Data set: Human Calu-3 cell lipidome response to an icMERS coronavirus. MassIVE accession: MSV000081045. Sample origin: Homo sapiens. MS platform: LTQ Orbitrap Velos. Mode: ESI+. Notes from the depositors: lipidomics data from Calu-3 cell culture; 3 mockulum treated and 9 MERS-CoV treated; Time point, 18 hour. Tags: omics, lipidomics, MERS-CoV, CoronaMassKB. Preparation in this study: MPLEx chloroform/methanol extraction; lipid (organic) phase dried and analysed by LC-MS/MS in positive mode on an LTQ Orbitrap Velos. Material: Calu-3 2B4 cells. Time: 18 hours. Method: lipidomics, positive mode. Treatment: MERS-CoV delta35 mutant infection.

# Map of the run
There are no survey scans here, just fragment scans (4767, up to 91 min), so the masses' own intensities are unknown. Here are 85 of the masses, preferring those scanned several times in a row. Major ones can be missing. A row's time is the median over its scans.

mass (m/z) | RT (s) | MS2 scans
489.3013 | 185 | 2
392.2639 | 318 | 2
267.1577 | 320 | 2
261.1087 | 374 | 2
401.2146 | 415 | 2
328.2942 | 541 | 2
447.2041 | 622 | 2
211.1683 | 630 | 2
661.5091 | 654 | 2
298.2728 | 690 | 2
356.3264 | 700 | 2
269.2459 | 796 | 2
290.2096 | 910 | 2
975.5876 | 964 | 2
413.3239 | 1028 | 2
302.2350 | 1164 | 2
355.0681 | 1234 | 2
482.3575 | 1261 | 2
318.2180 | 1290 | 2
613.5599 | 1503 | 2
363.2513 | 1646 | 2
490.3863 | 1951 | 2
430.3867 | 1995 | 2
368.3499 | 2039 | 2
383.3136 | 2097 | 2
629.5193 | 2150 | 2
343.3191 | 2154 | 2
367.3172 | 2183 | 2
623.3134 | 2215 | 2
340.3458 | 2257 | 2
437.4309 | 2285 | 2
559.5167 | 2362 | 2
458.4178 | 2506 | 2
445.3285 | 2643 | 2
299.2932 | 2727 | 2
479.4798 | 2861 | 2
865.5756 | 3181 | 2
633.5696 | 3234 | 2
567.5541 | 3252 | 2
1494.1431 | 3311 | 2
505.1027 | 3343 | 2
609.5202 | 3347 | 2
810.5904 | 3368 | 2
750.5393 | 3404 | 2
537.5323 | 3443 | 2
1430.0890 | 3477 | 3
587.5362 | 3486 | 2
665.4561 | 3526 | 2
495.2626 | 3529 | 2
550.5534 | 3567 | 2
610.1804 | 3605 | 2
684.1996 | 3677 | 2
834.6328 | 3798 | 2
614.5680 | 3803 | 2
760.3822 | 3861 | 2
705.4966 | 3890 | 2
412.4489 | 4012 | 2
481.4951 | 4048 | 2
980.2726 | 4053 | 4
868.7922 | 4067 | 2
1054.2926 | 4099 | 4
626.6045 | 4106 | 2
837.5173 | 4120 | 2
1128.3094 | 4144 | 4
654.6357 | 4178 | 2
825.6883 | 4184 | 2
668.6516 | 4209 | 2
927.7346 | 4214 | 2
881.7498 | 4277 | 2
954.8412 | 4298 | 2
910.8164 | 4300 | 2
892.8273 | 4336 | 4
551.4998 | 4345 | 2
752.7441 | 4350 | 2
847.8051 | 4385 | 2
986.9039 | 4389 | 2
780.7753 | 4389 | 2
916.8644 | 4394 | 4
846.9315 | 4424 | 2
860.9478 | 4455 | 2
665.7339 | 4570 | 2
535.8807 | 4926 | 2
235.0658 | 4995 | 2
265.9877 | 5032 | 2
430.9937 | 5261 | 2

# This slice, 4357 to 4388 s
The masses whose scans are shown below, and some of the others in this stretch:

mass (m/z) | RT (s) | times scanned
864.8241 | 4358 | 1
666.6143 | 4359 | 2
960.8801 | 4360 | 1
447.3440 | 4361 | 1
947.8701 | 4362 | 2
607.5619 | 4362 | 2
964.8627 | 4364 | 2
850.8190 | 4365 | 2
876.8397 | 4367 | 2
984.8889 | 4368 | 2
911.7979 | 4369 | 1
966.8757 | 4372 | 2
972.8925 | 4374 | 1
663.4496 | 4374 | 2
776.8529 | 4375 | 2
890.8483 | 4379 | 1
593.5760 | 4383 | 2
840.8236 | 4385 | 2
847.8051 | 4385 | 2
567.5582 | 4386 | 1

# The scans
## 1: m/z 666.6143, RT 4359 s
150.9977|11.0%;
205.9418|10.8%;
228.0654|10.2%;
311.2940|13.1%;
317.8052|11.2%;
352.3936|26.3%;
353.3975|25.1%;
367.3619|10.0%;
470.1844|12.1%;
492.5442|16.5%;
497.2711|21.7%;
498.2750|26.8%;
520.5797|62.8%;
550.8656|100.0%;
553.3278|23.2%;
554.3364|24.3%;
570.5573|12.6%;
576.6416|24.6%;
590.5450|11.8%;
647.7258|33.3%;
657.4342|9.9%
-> Ion formula C45H80NO2+; adduct and structure open. A better scan would help confirm this.

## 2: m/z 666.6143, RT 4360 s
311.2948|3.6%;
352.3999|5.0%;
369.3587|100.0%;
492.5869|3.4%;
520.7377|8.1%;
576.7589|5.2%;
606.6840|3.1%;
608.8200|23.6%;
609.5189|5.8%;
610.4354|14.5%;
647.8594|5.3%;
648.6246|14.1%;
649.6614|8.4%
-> Best ion formula, uncertain: C45H80NO2+. Estimated probability 0.88. Likely class: Steroids and steroid derivatives.

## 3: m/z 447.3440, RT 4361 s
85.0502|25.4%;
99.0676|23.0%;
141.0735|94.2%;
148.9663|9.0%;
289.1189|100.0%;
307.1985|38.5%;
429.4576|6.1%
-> Best ion formula, uncertain: C28H47O4+. A better scan would help confirm this. Much of the strong signal is not assigned to this ion.

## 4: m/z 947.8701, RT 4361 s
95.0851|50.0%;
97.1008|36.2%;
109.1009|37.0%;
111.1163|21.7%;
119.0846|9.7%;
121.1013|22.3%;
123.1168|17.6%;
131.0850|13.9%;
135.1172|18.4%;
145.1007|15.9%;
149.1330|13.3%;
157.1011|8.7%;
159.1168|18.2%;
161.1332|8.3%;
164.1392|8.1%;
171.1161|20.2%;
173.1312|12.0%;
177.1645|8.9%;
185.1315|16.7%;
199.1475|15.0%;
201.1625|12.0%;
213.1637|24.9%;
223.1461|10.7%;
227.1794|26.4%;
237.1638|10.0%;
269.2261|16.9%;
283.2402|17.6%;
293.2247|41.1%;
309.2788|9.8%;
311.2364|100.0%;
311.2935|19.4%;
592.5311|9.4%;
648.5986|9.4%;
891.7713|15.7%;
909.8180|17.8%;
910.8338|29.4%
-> Best ion formula, uncertain: C59H115N2O6+. This ion alone may not settle the call. Estimated probability 0.77.
Annotated peaks: m/z 95.0851 C7H11+; m/z 97.1008 C7H13+; m/z 109.1009 C8H13+; m/z 111.1163 C8H15+; m/z 119.0846 C9H11+; m/z 121.1013 C9H13+; m/z 123.1168 C9H15+; m/z 131.0850 C10H11+; m/z 135.1172 C10H15+; m/z 145.1007 C11H13+; m/z 149.1330 C11H17+; m/z 157.1011 C12H13+; m/z 159.1168 C12H15+; m/z 161.1332 C12H17+; m/z 171.1161 C13H15+; m/z 177.1645 C13H21+; m/z 185.1315 C14H17+; m/z 199.1475 C15H19+; m/z 213.1637 C16H21+; m/z 227.1794 C17H23+; m/z 237.1638 C18H21+; m/z 269.2261 C20H29+; m/z 309.2788 C20H37O2+; m/z 311.2364 C22H31O+; m/z 311.2935 C20H39O2+; m/z 592.5311 C37H70NO4+

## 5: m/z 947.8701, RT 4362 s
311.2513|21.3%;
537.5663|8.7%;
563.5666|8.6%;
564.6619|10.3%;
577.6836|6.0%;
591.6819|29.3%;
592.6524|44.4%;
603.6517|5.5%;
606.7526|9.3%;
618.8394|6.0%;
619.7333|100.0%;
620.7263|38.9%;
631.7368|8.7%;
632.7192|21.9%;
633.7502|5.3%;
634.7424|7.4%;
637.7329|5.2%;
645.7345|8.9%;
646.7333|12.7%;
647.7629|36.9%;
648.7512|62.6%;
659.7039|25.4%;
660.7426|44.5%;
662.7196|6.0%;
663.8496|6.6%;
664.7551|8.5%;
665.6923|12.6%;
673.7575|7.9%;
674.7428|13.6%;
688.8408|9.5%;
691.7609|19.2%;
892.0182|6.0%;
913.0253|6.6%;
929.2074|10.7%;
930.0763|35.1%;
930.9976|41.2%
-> Best ion formula, uncertain: C59H115N2O6+. This ion alone may not settle the call.

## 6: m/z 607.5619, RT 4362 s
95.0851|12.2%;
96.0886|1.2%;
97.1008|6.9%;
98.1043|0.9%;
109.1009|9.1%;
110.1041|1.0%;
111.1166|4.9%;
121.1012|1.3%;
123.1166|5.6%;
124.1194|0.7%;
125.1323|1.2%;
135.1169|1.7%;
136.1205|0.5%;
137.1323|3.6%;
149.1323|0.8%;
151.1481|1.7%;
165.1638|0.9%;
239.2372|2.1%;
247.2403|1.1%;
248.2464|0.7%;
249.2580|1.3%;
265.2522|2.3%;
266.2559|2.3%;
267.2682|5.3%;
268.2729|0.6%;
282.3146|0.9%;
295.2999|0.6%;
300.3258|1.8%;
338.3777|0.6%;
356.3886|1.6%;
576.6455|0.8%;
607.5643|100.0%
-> Ion formula C39H75O4+; adduct and structure open. Estimated probability 1.00. Likely class: Glycerolipids.
Annotated peaks: m/z 95.0851 C7H11+; m/z 97.1008 C7H13+; m/z 109.1009 C8H13+; m/z 111.1166 C8H15+; m/z 121.1012 C9H13+; m/z 123.1166 C9H15+; m/z 125.1323 C9H17+; m/z 135.1169 C10H15+; m/z 137.1323 C10H17+; m/z 149.1323 C11H17+; m/z 151.1481 C11H19+; m/z 165.1638 C12H21+; m/z 239.2372 C16H31O+; m/z 249.2580 C18H33+; m/z 265.2522 C18H33O+; m/z 267.2682 C18H35O+; m/z 295.2999 C20H39O+; m/z 607.5643 C39H75O4+ precursor

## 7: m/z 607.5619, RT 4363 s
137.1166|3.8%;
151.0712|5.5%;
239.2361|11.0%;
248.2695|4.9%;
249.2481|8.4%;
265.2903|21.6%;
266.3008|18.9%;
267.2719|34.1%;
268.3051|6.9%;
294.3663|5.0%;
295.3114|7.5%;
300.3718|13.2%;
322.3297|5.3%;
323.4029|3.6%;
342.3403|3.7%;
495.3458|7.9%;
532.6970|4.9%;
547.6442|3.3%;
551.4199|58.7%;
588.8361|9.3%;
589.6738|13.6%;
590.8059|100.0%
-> Ion formula C39H75O4+; adduct and structure open. A better scan would help confirm this.

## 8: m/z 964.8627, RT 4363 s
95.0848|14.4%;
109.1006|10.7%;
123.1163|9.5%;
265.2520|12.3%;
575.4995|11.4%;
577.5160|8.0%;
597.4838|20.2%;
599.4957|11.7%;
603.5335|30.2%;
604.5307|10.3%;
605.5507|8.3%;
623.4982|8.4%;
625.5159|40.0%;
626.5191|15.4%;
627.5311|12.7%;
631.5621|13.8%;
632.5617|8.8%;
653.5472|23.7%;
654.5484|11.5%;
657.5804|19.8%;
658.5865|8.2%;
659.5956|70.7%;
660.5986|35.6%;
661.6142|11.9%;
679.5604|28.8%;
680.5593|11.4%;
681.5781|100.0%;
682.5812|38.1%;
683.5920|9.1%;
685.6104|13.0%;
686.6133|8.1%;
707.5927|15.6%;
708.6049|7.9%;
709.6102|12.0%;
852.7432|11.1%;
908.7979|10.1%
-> Best ion formula, uncertain: C63H114NO5+. A better scan would help confirm this. Estimated probability 0.73.
Annotated peaks: m/z 95.0848 C7H11+; m/z 109.1006 C8H13+; m/z 123.1163 C9H15+; m/z 265.2520 C18H33O+; m/z 577.5160 C37H69O4+; m/z 603.5335 C39H71O4+; m/z 604.5307 C38H70NO4+; m/z 605.5507 C39H73O4+; m/z 625.5159 C41H69O4+; m/z 632.5617 C40H74NO4+; m/z 653.5472 C43H73O4+; m/z 657.5804 C43H77O4+; m/z 659.5956 C43H79O4+; m/z 661.6142 C43H81O4+; m/z 680.5593 C44H74NO4+; m/z 681.5781 C45H77O4+; m/z 685.6104 C45H81O4+; m/z 709.6102 C47H81O4+; m/z 852.7432 C55H98NO5+ (loss of C8H16)

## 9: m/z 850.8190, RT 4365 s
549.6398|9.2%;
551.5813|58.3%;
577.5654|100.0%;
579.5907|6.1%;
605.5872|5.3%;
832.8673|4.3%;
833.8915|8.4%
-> Best ion formula, uncertain: C54H108NO5+. A better scan would help confirm this.

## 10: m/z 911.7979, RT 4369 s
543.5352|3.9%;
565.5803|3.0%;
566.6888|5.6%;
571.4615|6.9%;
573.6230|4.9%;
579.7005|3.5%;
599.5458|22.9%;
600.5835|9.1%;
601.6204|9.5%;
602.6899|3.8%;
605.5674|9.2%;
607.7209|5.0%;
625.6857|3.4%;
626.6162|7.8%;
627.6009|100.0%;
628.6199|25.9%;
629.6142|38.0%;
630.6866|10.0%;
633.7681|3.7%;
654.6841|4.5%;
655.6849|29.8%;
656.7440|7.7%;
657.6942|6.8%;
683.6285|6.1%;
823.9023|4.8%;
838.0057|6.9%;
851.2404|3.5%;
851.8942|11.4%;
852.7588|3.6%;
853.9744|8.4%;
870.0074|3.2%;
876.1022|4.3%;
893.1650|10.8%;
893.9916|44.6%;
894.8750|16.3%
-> Ion formula C57H108NaO6+; adduct and structure open. A better scan would help confirm this.

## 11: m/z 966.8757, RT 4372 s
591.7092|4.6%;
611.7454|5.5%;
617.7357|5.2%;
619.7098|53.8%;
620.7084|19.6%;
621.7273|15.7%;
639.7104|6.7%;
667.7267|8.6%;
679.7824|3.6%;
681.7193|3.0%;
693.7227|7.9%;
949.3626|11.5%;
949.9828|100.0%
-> Best ion formula, uncertain: C63H116NO5+. This ion alone may not settle the call.

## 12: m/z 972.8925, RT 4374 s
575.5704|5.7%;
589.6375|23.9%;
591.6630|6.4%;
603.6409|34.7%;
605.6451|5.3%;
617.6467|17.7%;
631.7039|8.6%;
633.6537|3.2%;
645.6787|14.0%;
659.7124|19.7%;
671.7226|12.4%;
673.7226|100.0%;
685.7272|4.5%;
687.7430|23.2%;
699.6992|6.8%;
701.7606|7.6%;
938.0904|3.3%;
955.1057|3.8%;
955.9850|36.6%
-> Best ion formula, uncertain: C62H118NO6+.
Annotated peaks: m/z 603.6409 C42H83O+; m/z 673.7226 C47H93O+; m/z 699.6992 C48H91O2+

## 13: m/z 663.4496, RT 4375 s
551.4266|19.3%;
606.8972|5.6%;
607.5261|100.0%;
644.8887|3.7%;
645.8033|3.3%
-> Ion formula C42H64O4P+; adduct and structure open. A better scan would help confirm this. Much of the strong signal is not assigned to this ion.

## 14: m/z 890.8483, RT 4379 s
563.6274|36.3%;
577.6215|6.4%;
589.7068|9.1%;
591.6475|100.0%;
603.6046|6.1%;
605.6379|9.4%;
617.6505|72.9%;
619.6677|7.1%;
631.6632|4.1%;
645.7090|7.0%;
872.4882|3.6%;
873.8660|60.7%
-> Best ion formula, uncertain: C57H112NO5+. A better scan would help confirm this.

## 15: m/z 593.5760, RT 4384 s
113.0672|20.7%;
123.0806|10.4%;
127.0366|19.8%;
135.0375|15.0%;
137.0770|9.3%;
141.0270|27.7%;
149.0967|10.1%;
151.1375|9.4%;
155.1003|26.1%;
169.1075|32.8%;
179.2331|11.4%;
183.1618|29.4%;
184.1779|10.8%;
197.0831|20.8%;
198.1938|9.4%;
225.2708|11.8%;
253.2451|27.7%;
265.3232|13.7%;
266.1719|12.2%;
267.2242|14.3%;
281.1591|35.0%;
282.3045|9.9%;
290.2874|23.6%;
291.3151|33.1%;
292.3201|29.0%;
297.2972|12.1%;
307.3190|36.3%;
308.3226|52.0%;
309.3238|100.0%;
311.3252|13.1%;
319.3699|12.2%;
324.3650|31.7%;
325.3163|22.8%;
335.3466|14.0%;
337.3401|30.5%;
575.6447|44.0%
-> Small ions: 169.1075 C7H13N4O+, 123.0806 C8H11O+. Formula: undetermined. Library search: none.

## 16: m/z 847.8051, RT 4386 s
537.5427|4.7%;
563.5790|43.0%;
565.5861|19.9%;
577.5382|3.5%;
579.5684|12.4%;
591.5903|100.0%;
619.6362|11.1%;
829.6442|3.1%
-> Best ion formula, uncertain: C55H107O5+. A better scan would help confirm this.

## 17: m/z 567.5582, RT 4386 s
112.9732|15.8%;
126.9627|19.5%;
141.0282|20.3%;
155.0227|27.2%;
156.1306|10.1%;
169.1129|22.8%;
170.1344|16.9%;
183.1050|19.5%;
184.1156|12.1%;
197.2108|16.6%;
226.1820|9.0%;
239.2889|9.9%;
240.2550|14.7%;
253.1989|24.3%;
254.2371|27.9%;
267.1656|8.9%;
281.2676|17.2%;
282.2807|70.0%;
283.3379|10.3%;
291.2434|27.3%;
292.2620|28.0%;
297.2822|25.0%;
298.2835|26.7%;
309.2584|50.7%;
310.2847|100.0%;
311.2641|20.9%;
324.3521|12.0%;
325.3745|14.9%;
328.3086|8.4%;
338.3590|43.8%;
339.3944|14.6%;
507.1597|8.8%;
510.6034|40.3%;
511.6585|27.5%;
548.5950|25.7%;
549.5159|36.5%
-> Best ion formula, uncertain: C39H71N2+. A better scan would help confirm this.

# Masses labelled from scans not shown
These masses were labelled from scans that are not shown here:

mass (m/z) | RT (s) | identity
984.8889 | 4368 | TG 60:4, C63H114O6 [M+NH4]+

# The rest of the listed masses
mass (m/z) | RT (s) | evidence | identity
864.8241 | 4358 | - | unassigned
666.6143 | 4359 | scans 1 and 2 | probably C45H80NO2+
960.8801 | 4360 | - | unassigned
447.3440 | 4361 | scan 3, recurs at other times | tentatively C28H47O4+ (the spectrum may be mixed) (perhaps background, or a peak's tail)
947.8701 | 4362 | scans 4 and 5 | tentatively C59H115N2O6+
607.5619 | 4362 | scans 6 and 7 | C39H75O4+
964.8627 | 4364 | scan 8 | tentatively C63H114NO5+
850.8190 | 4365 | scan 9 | tentatively C54H108NO5+
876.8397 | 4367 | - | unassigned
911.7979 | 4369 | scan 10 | probably C57H108NaO6+
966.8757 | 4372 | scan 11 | tentatively C63H116NO5+
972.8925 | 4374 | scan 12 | tentatively C62H118NO6+
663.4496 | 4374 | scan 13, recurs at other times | probably C42H64O4P+ (the spectrum may be mixed) (perhaps background, or a peak's tail)
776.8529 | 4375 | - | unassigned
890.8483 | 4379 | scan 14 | tentatively C57H112NO5+
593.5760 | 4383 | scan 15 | unassigned
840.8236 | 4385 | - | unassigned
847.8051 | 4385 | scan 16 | tentatively C55H107O5+
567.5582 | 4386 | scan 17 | tentatively C39H71N2+